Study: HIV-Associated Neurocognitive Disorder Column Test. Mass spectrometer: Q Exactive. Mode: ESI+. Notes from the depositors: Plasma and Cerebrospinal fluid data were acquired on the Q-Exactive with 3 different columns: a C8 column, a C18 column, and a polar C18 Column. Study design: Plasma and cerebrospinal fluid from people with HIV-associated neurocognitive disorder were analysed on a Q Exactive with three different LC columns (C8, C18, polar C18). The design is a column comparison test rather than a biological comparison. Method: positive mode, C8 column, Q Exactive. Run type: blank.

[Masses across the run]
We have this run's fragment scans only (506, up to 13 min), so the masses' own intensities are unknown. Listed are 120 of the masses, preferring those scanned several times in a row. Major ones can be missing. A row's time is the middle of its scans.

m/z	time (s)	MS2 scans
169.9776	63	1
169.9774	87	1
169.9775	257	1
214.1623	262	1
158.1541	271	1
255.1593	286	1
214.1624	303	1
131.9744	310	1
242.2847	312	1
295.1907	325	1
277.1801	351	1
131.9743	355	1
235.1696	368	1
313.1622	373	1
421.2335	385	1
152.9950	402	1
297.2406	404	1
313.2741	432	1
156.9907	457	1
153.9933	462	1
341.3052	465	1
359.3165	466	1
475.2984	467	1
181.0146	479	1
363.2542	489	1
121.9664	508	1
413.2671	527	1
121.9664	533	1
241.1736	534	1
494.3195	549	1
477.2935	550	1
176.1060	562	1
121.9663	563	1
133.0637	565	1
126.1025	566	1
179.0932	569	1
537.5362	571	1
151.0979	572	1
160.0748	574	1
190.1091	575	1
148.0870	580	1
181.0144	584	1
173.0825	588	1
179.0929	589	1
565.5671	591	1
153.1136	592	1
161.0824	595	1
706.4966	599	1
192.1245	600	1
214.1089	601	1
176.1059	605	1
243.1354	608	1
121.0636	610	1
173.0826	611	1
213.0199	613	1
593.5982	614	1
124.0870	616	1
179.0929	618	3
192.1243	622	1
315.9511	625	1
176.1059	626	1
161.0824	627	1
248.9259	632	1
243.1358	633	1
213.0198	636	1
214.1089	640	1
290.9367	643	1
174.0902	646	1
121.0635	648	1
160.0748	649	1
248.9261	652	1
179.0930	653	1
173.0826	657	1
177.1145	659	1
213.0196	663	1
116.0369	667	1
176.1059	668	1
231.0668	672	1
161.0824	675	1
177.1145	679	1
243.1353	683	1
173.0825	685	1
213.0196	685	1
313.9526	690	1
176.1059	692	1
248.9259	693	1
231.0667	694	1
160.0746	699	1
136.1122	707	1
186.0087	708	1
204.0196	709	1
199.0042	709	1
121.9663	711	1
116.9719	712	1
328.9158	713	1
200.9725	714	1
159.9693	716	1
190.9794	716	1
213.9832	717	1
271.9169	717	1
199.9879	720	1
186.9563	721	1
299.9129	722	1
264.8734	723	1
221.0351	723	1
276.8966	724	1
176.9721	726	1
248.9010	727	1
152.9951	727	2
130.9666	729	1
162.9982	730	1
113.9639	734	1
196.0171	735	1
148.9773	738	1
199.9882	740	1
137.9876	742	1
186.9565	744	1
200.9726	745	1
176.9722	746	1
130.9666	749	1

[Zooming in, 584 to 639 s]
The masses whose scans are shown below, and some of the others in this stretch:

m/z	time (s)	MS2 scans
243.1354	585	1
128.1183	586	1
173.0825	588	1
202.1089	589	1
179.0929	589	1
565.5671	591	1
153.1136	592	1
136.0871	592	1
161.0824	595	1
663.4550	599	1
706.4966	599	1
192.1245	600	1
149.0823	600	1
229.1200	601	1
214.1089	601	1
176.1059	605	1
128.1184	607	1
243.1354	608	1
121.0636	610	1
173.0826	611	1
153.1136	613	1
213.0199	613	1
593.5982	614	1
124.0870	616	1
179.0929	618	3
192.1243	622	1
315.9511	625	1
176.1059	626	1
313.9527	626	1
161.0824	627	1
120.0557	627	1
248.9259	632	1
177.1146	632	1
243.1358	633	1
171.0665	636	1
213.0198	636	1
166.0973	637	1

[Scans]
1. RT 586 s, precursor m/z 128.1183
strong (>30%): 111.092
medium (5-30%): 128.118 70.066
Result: Composition C6H14N3+; not identified further. (p = 1.00).
Structure candidates for C6H13N3 [M+H]+, most likely first: 13% (2-methyl-1,4,5,6-tetrahydropyrimidin-6-yl)methanamine, CC1=NCCC(CN)N1; 6% 3-(3-aminopropylamino)propanenitrile, N#CCCNCCCN; 81% something else
Assigned peaks: m/z 128.118 C6H14N3+ precursor; m/z 111.092 C6H11N2+ (NH3 lost); m/z 70.066 C4H8N+ (C2H6N2 lost)

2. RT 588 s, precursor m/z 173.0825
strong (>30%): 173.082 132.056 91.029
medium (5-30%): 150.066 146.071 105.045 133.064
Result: Composition C9H9N4+; not identified further. (p = 0.96).
Assigned peaks: m/z 173.082 C9H9N4+ precursor; m/z 146.071 C8H8N3+ (HCN lost); m/z 132.056 C7H6N3+ (C2H3N lost); m/z 105.045 C6H5N2+ (C3H4N2 lost); m/z 91.029 C5H3N2+ (C4H6N2 lost)

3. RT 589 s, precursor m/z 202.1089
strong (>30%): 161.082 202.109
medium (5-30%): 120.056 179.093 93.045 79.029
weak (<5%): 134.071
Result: Composition C10H12N5+; not identified further. (p = 1.00).
Assigned peaks: m/z 202.109 C10H12N5+ precursor; m/z 161.082 C8H9N4+ (C2H3N lost); m/z 134.071 C7H8N3+ (C3H4N2 lost); m/z 120.056 C6H6N3+ (C4H6N2 lost); m/z 93.045 C5H5N2+; m/z 79.029 C4H3N2+

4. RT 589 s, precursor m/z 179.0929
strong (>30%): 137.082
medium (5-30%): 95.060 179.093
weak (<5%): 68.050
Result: Composition C8H11N4O+; not identified further. (p = 1.00).
Assigned peaks: m/z 179.093 C8H11N4O+ precursor; m/z 137.082 C6H9N4+ (C2H2O lost); m/z 95.060 C5H7N2+ (C3H4N2O lost); m/z 68.050 C4H6N+

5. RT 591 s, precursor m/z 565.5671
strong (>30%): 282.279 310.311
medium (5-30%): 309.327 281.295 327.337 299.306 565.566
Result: Likely formula C36H72N2O2 ([M+H]+, ion C36H73N2O2+). (p = 0.99). Class: Fatty Acyls.
Structure candidates for C36H72N2O2 [M+H]+, most likely first: 54% N-[2-(hexadecanoylamino)ethyl]octadecanamide, CCCCCCCCCCCCCCCCCC(=O)NCCNC(=O)CCCCCCCCCCCCCCC; 46% something else
Assigned peaks: m/z 565.566 C36H73N2O2+ precursor; m/z 327.337 C20H43N2O+; m/z 310.311 C20H40NO+; m/z 309.327 C20H41N2+; m/z 299.306 C18H39N2O+; m/z 282.279 C18H36NO+; m/z 281.295 C18H37N2+

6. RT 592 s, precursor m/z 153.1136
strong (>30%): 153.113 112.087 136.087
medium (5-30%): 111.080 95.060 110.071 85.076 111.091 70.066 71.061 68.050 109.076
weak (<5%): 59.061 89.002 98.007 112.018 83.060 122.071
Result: Composition C7H13N4+; not identified further. (p = 1.00).
Assigned peaks: m/z 153.113 C7H13N4+ precursor; m/z 136.087 C7H10N3+ (NH3 lost); m/z 122.071 C6H8N3+ (CH5N lost); m/z 112.087 C5H10N3+ (C2H3N lost); m/z 111.091 C6H11N2+ (CH2N2 lost); m/z 110.071 C5H8N3+ (C2H5N lost); m/z 109.076 C6H9N2+ (CH4N2 lost); m/z 95.060 C5H7N2+ (C2H6N2 lost); m/z 85.076 C4H9N2+ (C3H4N2 lost); m/z 83.060 C4H7N2+ (C3H6N2 lost); m/z 71.061 C3H7N2+ (C4H6N2 lost); m/z 70.066 C4H8N+ (C3H5N3 lost); m/z 68.050 C4H6N+ (C3H7N3 lost); m/z 59.061 C2H7N2+ (C5H6N2 lost)

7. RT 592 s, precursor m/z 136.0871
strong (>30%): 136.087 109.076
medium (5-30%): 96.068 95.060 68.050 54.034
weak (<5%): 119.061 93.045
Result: Composition C7H10N3+; not identified further. (p = 1.00).
Assigned peaks: m/z 136.087 C7H10N3+ precursor; m/z 119.061 C7H7N2+ (NH3 lost); m/z 109.076 C6H9N2+ (HCN lost); m/z 95.060 C5H7N2+ (C2H3N lost); m/z 93.045 C5H5N2+ (C2H5N lost); m/z 68.050 C4H6N+ (C3H4N2 lost); m/z 54.034 C3H4N+ (C4H6N2 lost)

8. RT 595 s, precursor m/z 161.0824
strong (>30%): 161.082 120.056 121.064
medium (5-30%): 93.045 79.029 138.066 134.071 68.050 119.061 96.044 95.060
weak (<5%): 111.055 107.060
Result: Composition C8H9N4+; not identified further. (p = 1.00).
Assigned peaks: m/z 161.082 C8H9N4+ precursor; m/z 134.071 C7H8N3+ (HCN lost); m/z 121.064 C6H7N3+•; m/z 120.056 C6H6N3+ (C2H3N lost); m/z 119.061 C7H7N2+ (CH2N2 lost); m/z 107.060 C6H7N2+ (C2H2N2 lost); m/z 95.060 C5H7N2+ (C3H2N2 lost); m/z 93.045 C5H5N2+ (C3H4N2 lost); m/z 79.029 C4H3N2+ (C4H6N2 lost); m/z 68.050 C4H6N+ (C4H3N3 lost)

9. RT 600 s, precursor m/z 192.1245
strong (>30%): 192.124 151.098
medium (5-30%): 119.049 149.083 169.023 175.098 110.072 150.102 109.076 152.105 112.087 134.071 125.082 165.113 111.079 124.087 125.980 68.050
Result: Composition C9H14N5+; not identified further. (p = 1.00).
Assigned peaks: m/z 192.124 C9H14N5+ precursor; m/z 175.098 C9H11N4+ (NH3 lost); m/z 165.113 C8H13N4+ (HCN lost); m/z 152.105 C7H12N4+•; m/z 151.098 C7H11N4+ (C2H3N lost); m/z 150.102 C8H12N3+ (CH2N2 lost); m/z 149.083 C7H9N4+ (C2H5N lost); m/z 134.071 C7H8N3+ (C2H6N2 lost); m/z 125.082 C5H9N4+ (C4H5N lost); m/z 124.087 C6H10N3+ (C3H4N2 lost); m/z 112.087 C5H10N3+ (C4H4N2 lost); m/z 110.072 C5H8N3+ (C4H6N2 lost); m/z 109.076 C6H9N2+ (C3H5N3 lost); m/z 68.050 C4H6N+

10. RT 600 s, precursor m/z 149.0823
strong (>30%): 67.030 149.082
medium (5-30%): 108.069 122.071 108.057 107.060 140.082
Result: Composition C7H9N4+; not identified further. (p = 1.00).
Assigned peaks: m/z 149.082 C7H9N4+ precursor; m/z 122.071 C6H8N3+ (HCN lost); m/z 108.069 C6H8N2+•; m/z 108.057 C5H6N3+ (C2H3N lost); m/z 107.060 C6H7N2+ (CH2N2 lost); m/z 67.030 C3H3N2+ (C4H6N2 lost)

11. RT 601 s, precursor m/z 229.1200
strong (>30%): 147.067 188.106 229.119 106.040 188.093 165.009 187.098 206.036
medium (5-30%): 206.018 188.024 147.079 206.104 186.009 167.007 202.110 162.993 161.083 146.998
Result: Composition C11H13N6+; not identified further. This ion alone may not settle the call. (p = 0.96).
Assigned peaks: m/z 229.119 C11H13N6+ precursor; m/z 202.110 C10H12N5+ (HCN lost); m/z 188.106 C10H12N4+•; m/z 188.093 C9H10N5+ (C2H3N lost); m/z 187.098 C10H11N4+ (CH2N2 lost); m/z 161.083 C8H9N4+ (C3H4N2 lost); m/z 147.079 C8H9N3+•; m/z 147.067 C7H7N4+ (C4H6N2 lost); m/z 106.040 C5H4N3+

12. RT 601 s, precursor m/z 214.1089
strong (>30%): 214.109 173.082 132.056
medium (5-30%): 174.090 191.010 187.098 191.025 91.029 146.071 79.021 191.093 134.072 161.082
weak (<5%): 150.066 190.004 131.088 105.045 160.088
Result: Composition C11H12N5+; not identified further. This ion alone may not settle the call. (p = 0.97).
Assigned peaks: m/z 214.109 C11H12N5+ precursor; m/z 187.098 C10H11N4+ (HCN lost); m/z 174.090 C9H10N4+•; m/z 173.082 C9H9N4+ (C2H3N lost); m/z 161.082 C8H9N4+ (C3H3N lost); m/z 160.088 C9H10N3+ (C2H2N2 lost); m/z 146.071 C8H8N3+ (C3H4N2 lost); m/z 134.072 C7H8N3+ (C4H4N2 lost); m/z 132.056 C7H6N3+ (C4H6N2 lost); m/z 105.045 C6H5N2+; m/z 91.029 C5H3N2+

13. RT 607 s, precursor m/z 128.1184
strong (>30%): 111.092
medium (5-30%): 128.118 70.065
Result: Composition C6H14N3+; not identified further. (p = 1.00).
Structure candidates for C6H13N3 [M+H]+, most likely first: 13% (2-methyl-1,4,5,6-tetrahydropyrimidin-6-yl)methanamine, CC1=NCCC(CN)N1; 6% 3-(3-aminopropylamino)propanenitrile, N#CCCNCCCN; 81% something else
Assigned peaks: m/z 128.118 C6H14N3+ precursor; m/z 111.092 C6H11N2+ (NH3 lost); m/z 70.065 C4H8N+ (C2H6N2 lost)

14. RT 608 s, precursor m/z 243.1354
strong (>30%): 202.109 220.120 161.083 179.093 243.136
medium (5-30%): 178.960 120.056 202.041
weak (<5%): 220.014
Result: Composition C12H15N6+; not identified further. This ion alone may not settle the call. (p = 0.98).
Assigned peaks: m/z 243.136 C12H15N6+ precursor; m/z 202.109 C10H12N5+ (C2H3N lost); m/z 161.083 C8H9N4+ (C4H6N2 lost); m/z 120.056 C6H6N3+

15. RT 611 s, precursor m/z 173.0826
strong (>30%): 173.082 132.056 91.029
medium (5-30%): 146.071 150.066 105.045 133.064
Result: Composition C9H9N4+; not identified further. (p = 0.99).
Assigned peaks: m/z 173.082 C9H9N4+ precursor; m/z 146.071 C8H8N3+ (HCN lost); m/z 132.056 C7H6N3+ (C2H3N lost); m/z 105.045 C6H5N2+ (C3H4N2 lost); m/z 91.029 C5H3N2+ (C4H6N2 lost)

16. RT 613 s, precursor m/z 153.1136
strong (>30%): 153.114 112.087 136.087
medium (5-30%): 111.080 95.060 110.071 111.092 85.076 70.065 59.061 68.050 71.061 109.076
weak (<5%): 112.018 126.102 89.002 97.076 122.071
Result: Composition C7H13N4+; not identified further. (p = 1.00).
Assigned peaks: m/z 153.114 C7H13N4+ precursor; m/z 136.087 C7H10N3+ (NH3 lost); m/z 126.102 C6H12N3+ (HCN lost); m/z 122.071 C6H8N3+ (CH5N lost); m/z 112.087 C5H10N3+ (C2H3N lost); m/z 111.092 C6H11N2+ (CH2N2 lost); m/z 110.071 C5H8N3+ (C2H5N lost); m/z 109.076 C6H9N2+ (CH4N2 lost); m/z 97.076 C5H9N2+ (C2H4N2 lost); m/z 95.060 C5H7N2+ (C2H6N2 lost); m/z 85.076 C4H9N2+ (C3H4N2 lost); m/z 71.061 C3H7N2+ (C4H6N2 lost); m/z 70.065 C4H8N+ (C3H5N3 lost); m/z 68.050 C4H6N+ (C3H7N3 lost); m/z 59.061 C2H7N2+ (C5H6N2 lost)

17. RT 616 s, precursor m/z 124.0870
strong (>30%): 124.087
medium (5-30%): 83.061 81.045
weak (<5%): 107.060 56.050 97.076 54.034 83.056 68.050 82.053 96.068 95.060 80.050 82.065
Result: Composition C6H10N3+; not identified further. (p = 1.00).
Assigned peaks: m/z 124.087 C6H10N3+ precursor; m/z 107.060 C6H7N2+ (NH3 lost); m/z 97.076 C5H9N2+ (HCN lost); m/z 95.060 C5H7N2+ (CH3N lost); m/z 83.061 C4H7N2+ (C2H3N lost); m/z 82.065 C5H8N+ (CH2N2 lost); m/z 81.045 C4H5N2+ (C2H5N lost); m/z 80.050 C5H6N+ (CH4N2 lost); m/z 68.050 C4H6N+ (C2H4N2 lost); m/z 56.050 C3H6N+ (C3H4N2 lost); m/z 54.034 C3H4N+ (C3H6N2 lost)

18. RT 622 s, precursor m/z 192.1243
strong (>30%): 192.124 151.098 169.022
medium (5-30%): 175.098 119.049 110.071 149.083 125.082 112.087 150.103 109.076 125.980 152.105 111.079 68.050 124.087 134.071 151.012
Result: Composition C9H14N5+; not identified further. (p = 1.00).
Assigned peaks: m/z 192.124 C9H14N5+ precursor; m/z 175.098 C9H11N4+ (NH3 lost); m/z 152.105 C7H12N4+•; m/z 151.098 C7H11N4+ (C2H3N lost); m/z 150.103 C8H12N3+ (CH2N2 lost); m/z 149.083 C7H9N4+ (C2H5N lost); m/z 134.071 C7H8N3+ (C2H6N2 lost); m/z 125.082 C5H9N4+ (C4H5N lost); m/z 124.087 C6H10N3+ (C3H4N2 lost); m/z 112.087 C5H10N3+ (C4H4N2 lost); m/z 110.071 C5H8N3+ (C4H6N2 lost); m/z 109.076 C6H9N2+ (C3H5N3 lost); m/z 68.050 C4H6N+

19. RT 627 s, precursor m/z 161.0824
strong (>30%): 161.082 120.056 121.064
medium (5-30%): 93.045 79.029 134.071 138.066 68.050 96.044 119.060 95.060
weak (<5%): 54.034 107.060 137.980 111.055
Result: Composition C8H9N4+; not identified further. (p = 1.00).
Assigned peaks: m/z 161.082 C8H9N4+ precursor; m/z 134.071 C7H8N3+ (HCN lost); m/z 121.064 C6H7N3+•; m/z 120.056 C6H6N3+ (C2H3N lost); m/z 119.060 C7H7N2+ (CH2N2 lost); m/z 107.060 C6H7N2+ (C2H2N2 lost); m/z 95.060 C5H7N2+ (C3H2N2 lost); m/z 93.045 C5H5N2+ (C3H4N2 lost); m/z 79.029 C4H3N2+ (C4H6N2 lost); m/z 68.050 C4H6N+ (C4H3N3 lost); m/z 54.034 C3H4N+

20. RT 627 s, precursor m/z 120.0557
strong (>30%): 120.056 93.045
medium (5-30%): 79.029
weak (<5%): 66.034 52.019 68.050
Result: Composition C6H6N3+; not identified further. (p = 1.00).
Assigned peaks: m/z 120.056 C6H6N3+ precursor; m/z 93.045 C5H5N2+ (HCN lost); m/z 79.029 C4H3N2+ (C2H3N lost); m/z 66.034 C4H4N+ (C2H2N2 lost); m/z 52.019 C3H2N+ (C3H4N2 lost)

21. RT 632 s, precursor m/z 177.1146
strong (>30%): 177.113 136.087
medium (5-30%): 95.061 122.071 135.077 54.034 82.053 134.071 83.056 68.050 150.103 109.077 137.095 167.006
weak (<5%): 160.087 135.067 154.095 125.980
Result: Composition C9H13N4+; not identified further. (p = 1.00).
Assigned peaks: m/z 177.113 C9H13N4+ precursor; m/z 160.087 C9H10N3+ (NH3 lost); m/z 150.103 C8H12N3+ (HCN lost); m/z 137.095 C7H11N3+•; m/z 136.087 C7H10N3+ (C2H3N lost); m/z 135.067 C6H7N4+ (C3H6 lost); m/z 134.071 C7H8N3+ (C2H5N lost); m/z 122.071 C6H8N3+ (C3H5N lost); m/z 109.077 C6H9N2+ (C3H4N2 lost); m/z 95.061 C5H7N2+ (C4H6N2 lost); m/z 68.050 C4H6N+; m/z 54.034 C3H4N+

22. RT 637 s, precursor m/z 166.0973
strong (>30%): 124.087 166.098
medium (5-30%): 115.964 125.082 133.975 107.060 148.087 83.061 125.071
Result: Likely formula C8H11N3O ([M+H]+, ion C8H12N3O+). (p = 0.94). Class: Organonitrogen compounds.
Structure candidates for C8H11N3O [M+H]+, most likely first: 5% N-(4,6-dimethylpyrimidin-2-yl)acetamide, CC(=O)Nc1nc(C)cc(C)n1; 5% N-(2,5-dimethylpyrimidin-4-yl)acetamide, CC(=O)Nc1nc(C)ncc1C (in silico); 90% something else
Assigned peaks: m/z 166.098 C8H12N3O+ precursor; m/z 148.087 C8H10N3+ (H2O lost); m/z 125.071 C6H9N2O+ (C2H3N lost); m/z 124.087 C6H10N3+ (C2H2O lost); m/z 107.060 C6H7N2+ (C2H5NO lost); m/z 83.061 C4H7N2+ (C4H5NO lost)

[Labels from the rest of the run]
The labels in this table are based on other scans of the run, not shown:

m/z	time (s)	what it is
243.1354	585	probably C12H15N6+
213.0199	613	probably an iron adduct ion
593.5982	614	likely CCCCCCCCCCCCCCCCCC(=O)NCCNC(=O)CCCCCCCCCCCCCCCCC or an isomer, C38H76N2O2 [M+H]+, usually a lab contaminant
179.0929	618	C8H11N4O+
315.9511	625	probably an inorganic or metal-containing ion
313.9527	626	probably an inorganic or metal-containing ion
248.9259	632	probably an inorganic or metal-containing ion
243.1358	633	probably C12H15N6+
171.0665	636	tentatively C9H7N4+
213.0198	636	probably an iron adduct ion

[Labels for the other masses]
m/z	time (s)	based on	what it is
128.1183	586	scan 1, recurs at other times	C6H14N3+ (perhaps background, or a peak's tail)
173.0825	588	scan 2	C9H9N4+
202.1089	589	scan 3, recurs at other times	C10H12N5+ (perhaps background, or a peak's tail)
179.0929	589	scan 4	C8H11N4O+
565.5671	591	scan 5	probably C36H72N2O2 [M+H]+
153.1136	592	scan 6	C7H13N4+
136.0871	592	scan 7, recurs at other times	C7H10N3+ (perhaps background, or a peak's tail)
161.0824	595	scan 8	C8H9N4+
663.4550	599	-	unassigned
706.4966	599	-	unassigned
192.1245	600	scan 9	C9H14N5+
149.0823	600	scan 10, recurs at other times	C7H9N4+ (perhaps background, or a peak's tail)
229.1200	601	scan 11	probably C11H13N6+
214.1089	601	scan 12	probably C11H12N5+
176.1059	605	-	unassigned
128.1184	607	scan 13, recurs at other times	C6H14N3+ (perhaps background, or a peak's tail)
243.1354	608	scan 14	probably C12H15N6+
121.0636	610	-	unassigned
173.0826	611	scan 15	C9H9N4+
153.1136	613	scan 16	C7H13N4+
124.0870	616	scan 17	C6H10N3+
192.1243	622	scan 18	C9H14N5+
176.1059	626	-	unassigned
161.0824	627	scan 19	C8H9N4+
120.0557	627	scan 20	C6H6N3+
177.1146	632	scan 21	C9H13N4+
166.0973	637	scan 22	probably C8H11N3O [M+H]+